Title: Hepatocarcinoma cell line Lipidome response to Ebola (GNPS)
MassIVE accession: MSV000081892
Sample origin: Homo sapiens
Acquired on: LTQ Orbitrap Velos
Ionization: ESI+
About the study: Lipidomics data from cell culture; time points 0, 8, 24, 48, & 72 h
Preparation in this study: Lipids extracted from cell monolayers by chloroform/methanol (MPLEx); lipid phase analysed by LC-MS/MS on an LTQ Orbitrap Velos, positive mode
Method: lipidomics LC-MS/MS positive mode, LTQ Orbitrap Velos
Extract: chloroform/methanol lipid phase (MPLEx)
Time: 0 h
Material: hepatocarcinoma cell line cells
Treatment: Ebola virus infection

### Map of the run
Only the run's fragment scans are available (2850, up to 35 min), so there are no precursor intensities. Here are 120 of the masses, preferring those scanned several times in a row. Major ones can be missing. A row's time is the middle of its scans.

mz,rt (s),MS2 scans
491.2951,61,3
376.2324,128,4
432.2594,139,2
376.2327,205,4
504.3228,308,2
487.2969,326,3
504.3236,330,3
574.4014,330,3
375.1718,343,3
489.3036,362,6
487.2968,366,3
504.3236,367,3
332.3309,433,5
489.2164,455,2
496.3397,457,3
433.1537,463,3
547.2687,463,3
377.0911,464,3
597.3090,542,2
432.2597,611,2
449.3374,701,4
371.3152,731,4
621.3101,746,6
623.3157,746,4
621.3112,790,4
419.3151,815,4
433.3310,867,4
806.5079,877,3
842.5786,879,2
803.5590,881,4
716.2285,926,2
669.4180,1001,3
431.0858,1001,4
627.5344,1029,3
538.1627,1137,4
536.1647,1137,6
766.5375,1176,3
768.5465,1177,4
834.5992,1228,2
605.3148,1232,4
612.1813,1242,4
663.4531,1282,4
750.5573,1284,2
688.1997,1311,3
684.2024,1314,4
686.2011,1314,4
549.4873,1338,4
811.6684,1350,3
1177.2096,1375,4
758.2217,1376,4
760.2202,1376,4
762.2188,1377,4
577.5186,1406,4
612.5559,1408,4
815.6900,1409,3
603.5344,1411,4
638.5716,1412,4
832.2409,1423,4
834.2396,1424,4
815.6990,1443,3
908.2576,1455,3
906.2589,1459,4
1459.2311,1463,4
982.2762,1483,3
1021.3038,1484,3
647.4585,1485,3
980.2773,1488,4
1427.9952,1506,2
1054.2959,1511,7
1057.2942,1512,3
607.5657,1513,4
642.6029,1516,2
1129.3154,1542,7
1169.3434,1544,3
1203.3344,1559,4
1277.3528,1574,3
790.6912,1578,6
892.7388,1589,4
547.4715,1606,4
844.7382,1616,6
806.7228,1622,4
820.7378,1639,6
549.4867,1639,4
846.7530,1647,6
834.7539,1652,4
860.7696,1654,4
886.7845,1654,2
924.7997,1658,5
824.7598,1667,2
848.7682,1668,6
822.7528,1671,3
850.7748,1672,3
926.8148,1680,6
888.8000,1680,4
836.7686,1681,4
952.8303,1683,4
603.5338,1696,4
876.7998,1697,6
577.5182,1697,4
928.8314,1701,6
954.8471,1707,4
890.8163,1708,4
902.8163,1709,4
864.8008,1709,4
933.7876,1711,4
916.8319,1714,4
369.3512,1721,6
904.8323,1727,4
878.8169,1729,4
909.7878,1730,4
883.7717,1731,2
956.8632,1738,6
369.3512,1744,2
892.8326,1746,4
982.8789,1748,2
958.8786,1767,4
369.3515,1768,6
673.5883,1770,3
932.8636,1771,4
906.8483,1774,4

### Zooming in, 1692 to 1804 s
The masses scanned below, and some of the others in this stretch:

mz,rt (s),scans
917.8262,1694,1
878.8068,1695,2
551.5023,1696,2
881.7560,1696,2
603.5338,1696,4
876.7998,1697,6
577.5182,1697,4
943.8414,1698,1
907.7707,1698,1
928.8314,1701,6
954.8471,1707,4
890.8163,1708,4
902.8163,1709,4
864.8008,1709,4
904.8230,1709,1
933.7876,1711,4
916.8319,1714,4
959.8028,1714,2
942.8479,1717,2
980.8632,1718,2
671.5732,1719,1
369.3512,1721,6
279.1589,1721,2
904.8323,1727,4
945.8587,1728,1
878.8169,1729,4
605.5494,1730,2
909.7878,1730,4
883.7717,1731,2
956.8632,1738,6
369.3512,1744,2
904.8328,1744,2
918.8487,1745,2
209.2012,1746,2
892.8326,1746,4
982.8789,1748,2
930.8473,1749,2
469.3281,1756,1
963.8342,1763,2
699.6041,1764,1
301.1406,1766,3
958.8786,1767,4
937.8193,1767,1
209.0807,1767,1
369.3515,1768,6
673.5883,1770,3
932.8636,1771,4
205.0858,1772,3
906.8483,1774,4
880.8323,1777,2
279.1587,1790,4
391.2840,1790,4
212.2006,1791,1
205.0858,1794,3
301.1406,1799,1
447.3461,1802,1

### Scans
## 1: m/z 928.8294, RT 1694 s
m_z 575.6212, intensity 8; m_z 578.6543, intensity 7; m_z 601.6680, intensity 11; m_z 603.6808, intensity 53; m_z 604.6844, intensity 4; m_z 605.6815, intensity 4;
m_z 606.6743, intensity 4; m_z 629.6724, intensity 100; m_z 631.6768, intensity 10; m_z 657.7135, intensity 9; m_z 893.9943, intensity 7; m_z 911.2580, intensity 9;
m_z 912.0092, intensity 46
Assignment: Tentative composition C59H110NO6+. This scan alone may not settle the call.

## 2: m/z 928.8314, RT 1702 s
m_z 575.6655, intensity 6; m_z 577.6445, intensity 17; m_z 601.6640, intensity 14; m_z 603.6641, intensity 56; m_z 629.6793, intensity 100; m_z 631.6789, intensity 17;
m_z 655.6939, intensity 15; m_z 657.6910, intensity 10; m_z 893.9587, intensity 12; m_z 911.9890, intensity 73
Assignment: Tentative composition C59H110NO6+.

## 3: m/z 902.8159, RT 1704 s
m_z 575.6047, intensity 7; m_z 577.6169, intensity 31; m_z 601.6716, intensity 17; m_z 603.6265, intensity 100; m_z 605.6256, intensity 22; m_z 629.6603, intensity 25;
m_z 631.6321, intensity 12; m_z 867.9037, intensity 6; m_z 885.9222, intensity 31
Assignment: Composition C57H108NO6+; not identified further.

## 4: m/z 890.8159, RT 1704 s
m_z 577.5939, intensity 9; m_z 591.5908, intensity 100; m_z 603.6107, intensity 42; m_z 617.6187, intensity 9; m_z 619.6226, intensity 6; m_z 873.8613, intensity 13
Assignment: Tentative composition C56H108NO6+. This scan alone may not settle the call.

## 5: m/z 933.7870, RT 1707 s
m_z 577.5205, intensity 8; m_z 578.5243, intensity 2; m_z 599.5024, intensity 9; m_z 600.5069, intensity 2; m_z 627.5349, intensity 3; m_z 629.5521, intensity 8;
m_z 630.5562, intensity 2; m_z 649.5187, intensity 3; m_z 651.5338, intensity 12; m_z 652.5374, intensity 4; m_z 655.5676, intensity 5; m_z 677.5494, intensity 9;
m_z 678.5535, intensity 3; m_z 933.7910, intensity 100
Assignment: Likely formula C59H106O6 ([M+Na]+, ion C59H106NaO6+).
Assigned peaks:
933.7910: C59H106NaO6+ precursor
677.5494: C43H74NaO4+
655.5676: C43H75O4+
649.5187: C41H70NaO4+
629.5521: C41H73O4+
577.5205: C37H69O4+

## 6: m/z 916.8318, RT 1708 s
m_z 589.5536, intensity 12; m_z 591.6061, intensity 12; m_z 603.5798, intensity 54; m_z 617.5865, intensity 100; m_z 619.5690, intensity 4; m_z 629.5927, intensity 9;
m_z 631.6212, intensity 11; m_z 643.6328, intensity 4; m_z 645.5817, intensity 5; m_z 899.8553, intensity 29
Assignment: Tentative composition C58H110NO6+.

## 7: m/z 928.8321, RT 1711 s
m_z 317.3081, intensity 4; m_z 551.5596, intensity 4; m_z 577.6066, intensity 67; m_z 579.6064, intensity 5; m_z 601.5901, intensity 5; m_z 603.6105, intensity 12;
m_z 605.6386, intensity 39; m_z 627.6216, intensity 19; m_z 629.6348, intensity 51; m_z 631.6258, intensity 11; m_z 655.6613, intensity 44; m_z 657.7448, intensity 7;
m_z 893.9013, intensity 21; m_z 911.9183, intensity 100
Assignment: Tentative composition C59H110NO6+. Much of the strong signal is not assigned to this ion.

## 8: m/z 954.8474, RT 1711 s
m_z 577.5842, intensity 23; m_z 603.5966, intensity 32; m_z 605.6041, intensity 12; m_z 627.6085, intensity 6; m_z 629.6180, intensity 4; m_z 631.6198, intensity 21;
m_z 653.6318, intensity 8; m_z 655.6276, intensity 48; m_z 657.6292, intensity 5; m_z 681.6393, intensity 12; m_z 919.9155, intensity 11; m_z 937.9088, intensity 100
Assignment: Composition C61H112NO6+; not identified further. This scan alone may not settle the call.

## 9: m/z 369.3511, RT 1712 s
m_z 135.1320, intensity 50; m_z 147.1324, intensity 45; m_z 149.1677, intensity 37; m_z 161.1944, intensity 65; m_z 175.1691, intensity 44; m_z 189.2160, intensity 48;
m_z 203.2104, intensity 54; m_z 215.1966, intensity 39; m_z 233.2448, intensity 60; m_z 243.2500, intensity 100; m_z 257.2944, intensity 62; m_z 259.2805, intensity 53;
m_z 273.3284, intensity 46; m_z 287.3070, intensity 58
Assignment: Composition C27H45+; not identified further. This scan alone may not settle the call. Much of the strong signal is not assigned to this ion.

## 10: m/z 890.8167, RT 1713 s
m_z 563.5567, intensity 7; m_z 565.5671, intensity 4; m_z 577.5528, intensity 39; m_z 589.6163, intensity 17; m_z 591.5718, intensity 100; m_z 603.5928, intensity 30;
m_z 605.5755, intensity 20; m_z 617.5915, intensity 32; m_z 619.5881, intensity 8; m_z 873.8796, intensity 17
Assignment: Tentative composition C56H108NO6+. This scan alone may not settle the call.
Assigned peaks:
591.5718: C39H75O3+

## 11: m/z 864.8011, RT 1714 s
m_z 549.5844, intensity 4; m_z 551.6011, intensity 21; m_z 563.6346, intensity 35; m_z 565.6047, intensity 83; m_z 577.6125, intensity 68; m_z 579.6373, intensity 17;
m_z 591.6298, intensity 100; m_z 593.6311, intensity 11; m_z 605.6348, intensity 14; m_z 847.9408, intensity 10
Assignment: Tentative composition C54H106NO6+. This scan alone may not settle the call.

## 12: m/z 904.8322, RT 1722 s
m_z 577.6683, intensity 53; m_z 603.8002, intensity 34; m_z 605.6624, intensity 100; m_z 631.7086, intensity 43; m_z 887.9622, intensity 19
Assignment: Composition C57H110NO6+; not identified further.

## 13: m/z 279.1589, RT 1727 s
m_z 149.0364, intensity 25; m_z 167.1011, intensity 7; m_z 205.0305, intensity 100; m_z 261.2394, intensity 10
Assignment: Composition C16H23O4+; not identified further. This scan alone may not settle the call. Much of the strong signal is not assigned to this ion.

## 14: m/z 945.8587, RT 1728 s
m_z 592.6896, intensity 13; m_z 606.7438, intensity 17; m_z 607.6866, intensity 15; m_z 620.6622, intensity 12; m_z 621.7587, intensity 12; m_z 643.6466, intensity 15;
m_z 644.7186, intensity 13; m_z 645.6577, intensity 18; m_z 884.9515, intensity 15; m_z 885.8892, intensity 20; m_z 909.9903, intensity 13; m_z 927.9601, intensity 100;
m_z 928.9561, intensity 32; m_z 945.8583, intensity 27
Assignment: Tentative composition C59H113N2O6+. Another ion of the same compound would help confirm this. Much of the strong signal is not assigned to this ion.

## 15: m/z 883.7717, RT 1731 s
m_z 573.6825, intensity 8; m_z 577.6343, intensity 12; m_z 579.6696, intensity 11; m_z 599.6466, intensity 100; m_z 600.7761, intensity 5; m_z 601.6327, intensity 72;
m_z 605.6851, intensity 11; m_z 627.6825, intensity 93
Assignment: Likely formula C55H104O6 ([M+Na]+, ion C55H104NaO6+). This scan alone may not settle the call.
Assigned peaks:
627.6825: C45H87+

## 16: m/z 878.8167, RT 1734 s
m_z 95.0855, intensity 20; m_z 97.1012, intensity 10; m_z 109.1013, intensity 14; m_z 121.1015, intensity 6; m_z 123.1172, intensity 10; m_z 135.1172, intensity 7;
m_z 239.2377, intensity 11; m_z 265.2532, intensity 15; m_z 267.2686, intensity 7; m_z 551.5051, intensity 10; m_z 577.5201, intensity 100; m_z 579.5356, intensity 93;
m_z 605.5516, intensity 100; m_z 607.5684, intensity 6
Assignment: Appears at about the same time as scan 15, and together they fit one molecule, C55H104O6, as [M+Na]+ there and [M+NH4]+ here. triacylglycerol; TG 52:1; C55H104O6; [M+NH4]+.
Assigned peaks:
607.5684: C39H75O4+
605.5516: C39H73O4+
579.5356: C37H71O4+
577.5201: C37H69O4+
551.5051: C35H67O4+
267.2686: C18H35O+
265.2532: C18H33O+
239.2377: C16H31O+
135.1172: C10H15+
123.1172: C9H15+
121.1015: C9H13+
109.1013: C8H13+
97.1012: C7H13+
95.0855: C7H11+

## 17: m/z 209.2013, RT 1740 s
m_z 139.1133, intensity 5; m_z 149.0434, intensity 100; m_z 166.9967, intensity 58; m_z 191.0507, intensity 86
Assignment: Likely siloxane background ion.

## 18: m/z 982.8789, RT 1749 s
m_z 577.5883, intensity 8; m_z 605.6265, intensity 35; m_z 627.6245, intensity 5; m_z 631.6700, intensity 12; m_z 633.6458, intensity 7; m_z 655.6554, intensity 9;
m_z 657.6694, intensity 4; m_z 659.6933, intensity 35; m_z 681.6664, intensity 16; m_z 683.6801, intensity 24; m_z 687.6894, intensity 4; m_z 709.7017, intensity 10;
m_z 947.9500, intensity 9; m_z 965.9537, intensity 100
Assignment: Tentative composition C63H116NO6+.

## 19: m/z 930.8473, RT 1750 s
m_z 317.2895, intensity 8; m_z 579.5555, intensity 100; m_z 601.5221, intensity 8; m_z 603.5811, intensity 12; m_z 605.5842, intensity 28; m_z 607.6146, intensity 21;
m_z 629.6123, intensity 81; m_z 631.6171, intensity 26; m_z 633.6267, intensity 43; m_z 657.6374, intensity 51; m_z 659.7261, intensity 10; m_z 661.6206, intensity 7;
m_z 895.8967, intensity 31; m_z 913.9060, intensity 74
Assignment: Composition C59H112NO6+; not identified further.

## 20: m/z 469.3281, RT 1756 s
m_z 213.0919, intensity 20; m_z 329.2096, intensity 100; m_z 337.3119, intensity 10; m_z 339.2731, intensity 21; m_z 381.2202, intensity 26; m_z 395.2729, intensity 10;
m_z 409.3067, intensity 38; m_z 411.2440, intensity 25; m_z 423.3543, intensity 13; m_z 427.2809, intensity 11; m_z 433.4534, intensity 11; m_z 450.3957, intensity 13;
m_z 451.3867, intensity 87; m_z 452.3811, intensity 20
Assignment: Tentative composition C28H46NaO4+.

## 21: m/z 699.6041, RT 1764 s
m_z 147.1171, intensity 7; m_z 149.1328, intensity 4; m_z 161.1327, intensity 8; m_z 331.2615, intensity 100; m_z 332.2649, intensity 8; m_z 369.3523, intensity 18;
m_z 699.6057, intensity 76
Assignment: Likely the lipid CE 20:2 (C47H80O2, [M+Na]+).
Assigned peaks:
699.6057: C47H80NaO2+ precursor
369.3523: C27H45+
331.2615: C20H36NaO2+
161.1327: C12H17+
149.1328: C11H17+
147.1171: C11H15+

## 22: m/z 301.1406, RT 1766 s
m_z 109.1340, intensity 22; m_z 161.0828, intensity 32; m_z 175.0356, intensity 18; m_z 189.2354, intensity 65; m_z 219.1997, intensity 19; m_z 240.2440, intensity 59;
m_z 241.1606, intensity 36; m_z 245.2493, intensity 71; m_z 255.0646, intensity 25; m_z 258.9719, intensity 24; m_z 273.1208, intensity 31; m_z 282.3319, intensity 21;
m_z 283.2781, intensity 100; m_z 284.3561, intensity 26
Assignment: Tentative composition C16H22NaO4+. This scan alone may not settle the call. Much of the strong signal is not assigned to this ion.

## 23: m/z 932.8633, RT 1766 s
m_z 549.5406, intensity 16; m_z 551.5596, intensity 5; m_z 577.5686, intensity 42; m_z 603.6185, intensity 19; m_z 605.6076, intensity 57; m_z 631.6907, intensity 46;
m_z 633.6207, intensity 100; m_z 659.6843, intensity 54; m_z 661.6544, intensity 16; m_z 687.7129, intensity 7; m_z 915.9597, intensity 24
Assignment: Likely formula C59H110O6 ([M+NH4]+, ion C59H114NO6+).

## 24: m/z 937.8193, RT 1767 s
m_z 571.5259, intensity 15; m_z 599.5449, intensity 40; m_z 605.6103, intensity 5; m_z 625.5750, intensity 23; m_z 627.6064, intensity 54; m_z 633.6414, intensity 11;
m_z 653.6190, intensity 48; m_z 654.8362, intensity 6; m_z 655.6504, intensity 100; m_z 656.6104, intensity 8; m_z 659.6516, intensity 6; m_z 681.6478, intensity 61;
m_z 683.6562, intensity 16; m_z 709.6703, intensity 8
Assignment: Elutes with scan 23, and the two masses fit one molecule, C59H110O6, as [M+NH4]+ there and [M+Na]+ here. That would make the ion C59H110NaO6+.

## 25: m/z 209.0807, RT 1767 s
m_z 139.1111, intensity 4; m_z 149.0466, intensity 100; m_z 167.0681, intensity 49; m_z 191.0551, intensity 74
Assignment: Likely siloxane background ion.

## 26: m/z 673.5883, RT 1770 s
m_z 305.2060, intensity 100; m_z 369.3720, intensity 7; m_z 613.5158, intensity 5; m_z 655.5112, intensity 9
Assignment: Composition C45H78NaO2+; not identified further. This scan alone may not settle the call. Much of the strong signal is not assigned to this ion.

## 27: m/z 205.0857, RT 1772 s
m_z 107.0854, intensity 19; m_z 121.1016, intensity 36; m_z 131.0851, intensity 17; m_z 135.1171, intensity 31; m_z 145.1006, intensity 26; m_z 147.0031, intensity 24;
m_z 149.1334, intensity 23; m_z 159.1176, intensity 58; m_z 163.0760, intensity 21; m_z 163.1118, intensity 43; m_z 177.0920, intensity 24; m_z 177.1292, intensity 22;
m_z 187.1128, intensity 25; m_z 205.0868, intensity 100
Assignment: Tentative composition C12H13O3+. This scan alone may not settle the call.

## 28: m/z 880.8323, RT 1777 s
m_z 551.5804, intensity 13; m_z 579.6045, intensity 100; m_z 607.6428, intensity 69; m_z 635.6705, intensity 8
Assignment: Tentative composition C55H110NO6+.

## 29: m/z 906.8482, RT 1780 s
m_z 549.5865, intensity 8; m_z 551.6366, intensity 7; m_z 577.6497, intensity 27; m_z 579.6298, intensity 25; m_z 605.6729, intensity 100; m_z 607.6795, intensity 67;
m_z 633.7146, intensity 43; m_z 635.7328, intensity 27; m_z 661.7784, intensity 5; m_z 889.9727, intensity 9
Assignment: Tentative composition C57H112NO6+.

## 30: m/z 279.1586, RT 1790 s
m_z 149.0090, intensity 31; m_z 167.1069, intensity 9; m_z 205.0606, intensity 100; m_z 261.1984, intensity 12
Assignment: Tentative composition C16H23O4+. Much of the strong signal is not assigned to this ion.

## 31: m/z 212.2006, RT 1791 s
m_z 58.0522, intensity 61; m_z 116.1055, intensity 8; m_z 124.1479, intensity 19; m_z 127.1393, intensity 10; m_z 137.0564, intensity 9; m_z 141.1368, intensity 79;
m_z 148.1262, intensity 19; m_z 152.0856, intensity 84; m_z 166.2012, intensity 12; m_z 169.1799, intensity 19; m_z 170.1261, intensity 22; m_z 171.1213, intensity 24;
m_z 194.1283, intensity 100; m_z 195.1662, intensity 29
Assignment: Tentative composition C13H26NO+. Much of the strong signal is not assigned to this ion.

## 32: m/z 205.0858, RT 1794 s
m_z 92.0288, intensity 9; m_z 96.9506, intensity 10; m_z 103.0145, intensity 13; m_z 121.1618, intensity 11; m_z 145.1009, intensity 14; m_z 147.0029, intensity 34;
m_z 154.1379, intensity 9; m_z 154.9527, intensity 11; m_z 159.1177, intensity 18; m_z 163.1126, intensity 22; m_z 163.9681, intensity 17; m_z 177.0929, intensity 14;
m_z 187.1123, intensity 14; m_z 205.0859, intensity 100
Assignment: Tentative composition C12H13O3+. This scan alone may not settle the call.

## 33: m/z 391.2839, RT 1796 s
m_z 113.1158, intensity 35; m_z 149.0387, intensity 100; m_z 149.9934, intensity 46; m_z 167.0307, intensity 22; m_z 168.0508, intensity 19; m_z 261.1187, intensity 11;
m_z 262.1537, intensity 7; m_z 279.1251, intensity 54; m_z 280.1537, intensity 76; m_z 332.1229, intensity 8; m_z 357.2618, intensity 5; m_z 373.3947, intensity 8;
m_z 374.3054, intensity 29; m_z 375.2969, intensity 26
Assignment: Likely formula C24H38O4 ([M+H]+, ion C24H39O4+). Much of the strong signal is not assigned to this ion.

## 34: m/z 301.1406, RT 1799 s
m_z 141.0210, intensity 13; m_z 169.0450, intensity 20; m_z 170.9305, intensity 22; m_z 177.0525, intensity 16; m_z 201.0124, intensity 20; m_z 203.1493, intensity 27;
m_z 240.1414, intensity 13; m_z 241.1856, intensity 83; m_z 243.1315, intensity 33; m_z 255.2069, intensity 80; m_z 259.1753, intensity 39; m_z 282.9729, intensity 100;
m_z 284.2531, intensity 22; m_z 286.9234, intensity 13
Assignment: Composition C16H22NaO4+; not identified further. Another ion of the same compound would help confirm this. Much of the strong signal is not assigned to this ion.

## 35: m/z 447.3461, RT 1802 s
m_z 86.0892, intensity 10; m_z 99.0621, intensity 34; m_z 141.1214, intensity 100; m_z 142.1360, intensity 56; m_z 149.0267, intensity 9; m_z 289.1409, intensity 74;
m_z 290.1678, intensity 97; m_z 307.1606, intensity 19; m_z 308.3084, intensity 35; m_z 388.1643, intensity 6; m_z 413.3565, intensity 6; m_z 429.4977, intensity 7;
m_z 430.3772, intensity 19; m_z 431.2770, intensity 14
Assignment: Tentative composition C28H47O4+. This scan alone may not settle the call. Much of the strong signal is not assigned to this ion.

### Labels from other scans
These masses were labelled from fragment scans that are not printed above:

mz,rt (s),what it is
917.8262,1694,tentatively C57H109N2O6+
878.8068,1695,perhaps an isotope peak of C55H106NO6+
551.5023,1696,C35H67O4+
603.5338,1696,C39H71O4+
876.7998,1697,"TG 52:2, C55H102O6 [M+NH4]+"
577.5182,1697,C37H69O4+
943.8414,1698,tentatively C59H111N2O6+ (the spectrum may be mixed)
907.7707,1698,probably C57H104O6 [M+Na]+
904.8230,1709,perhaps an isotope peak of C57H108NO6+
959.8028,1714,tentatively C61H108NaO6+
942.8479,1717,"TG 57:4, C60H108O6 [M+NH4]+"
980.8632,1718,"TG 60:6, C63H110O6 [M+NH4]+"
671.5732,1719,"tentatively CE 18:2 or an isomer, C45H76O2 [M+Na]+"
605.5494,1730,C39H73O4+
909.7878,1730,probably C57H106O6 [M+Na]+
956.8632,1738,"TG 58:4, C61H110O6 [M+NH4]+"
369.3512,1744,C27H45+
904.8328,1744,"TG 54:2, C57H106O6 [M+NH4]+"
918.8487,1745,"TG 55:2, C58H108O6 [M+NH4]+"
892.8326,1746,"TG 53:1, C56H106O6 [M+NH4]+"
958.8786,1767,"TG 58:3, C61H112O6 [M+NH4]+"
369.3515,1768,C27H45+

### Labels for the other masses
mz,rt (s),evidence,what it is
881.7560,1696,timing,probably [M+Na]+ of the molecule that gives 876.7998 (TG 52:2)
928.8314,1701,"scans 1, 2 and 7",tentatively C59H110NO6+
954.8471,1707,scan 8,probably C61H112NO6+
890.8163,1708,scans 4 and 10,tentatively C56H108NO6+
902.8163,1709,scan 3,probably C57H108NO6+
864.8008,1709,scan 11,tentatively C54H106NO6+
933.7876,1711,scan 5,probably C59H106O6 [M+Na]+
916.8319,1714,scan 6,tentatively C58H110NO6+
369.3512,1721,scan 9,probably C27H45+ (the spectrum may be mixed)
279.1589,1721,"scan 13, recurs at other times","probably C16H23O4+ (the spectrum may be mixed) (perhaps background, or a peak's tail)"
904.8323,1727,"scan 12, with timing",probably [M+NH4]+ of the molecule that gives 909.7878 (C57H106O6)
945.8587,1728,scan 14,tentatively C59H113N2O6+ (the spectrum may be mixed)
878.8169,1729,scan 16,"TG 52:1, C55H104O6 [M+NH4]+"
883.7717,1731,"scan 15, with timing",probably [M+Na]+ of the molecule that gives 878.8169 (TG 52:1)
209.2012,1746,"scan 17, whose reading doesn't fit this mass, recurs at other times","unassigned (perhaps background, or a peak's tail)"
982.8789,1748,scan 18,tentatively C63H116NO6+
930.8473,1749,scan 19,probably C59H112NO6+
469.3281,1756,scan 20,tentatively C28H46NaO4+
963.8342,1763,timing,probably [M+Na]+ of the molecule that gives 958.8786 (TG 58:3)
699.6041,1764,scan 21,"likely CE 20:2, C47H80O2 [M+Na]+"
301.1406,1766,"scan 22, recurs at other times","tentatively C16H22NaO4+ (the spectrum may be mixed) (perhaps background, or a peak's tail)"
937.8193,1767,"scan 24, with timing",probably [M+Na]+ of the molecule that gives 932.8636 (C59H110O6)
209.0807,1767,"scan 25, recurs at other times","probably a siloxane background ion (perhaps background, or a peak's tail)"
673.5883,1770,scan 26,probably C45H78NaO2+ (the spectrum may be mixed)
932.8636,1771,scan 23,probably C59H110O6 [M+NH4]+
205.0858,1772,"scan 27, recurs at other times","tentatively C12H13O3+ (perhaps background, or a peak's tail)"
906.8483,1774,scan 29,tentatively C57H112NO6+
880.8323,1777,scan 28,tentatively C55H110NO6+
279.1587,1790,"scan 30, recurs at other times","tentatively C16H23O4+ (the spectrum may be mixed) (perhaps background, or a peak's tail)"
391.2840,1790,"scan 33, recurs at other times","probably C24H38O4 [M+H]+ (the spectrum may be mixed) (perhaps background, or a peak's tail)"
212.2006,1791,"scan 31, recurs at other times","tentatively C13H26NO+ (the spectrum may be mixed) (perhaps background, or a peak's tail)"
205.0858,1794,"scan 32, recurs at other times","tentatively C12H13O3+ (perhaps background, or a peak's tail)"
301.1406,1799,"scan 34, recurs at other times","probably C16H22NaO4+ (the spectrum may be mixed) (perhaps background, or a peak's tail)"
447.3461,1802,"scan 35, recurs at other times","tentatively C28H47O4+ (the spectrum may be mixed) (perhaps background, or a peak's tail)"

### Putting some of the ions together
- At 1697 s, 2 masses probably come from one molecule, TG 52:2 (C55H102O6): 876.7998 [M+NH4]+ and 881.7560 [M+Na]+.
- At 1729 s, 2 masses probably come from one molecule, TG 52:1 (C55H104O6): 878.8169 [M+NH4]+ and 883.7717 [M+Na]+.
- At 1730 s, 2 masses probably come from one molecule, C57H106O6: 909.7878 [M+Na]+ and 904.8323 [M+NH4]+.
- At 1767 s, 2 masses probably come from one molecule, TG 58:3 (C61H112O6): 958.8786 [M+NH4]+ and 963.8342 [M+Na]+.
- At 1771 s, 2 masses probably come from one molecule, C59H110O6: 932.8636 [M+NH4]+ and 937.8193 [M+Na]+.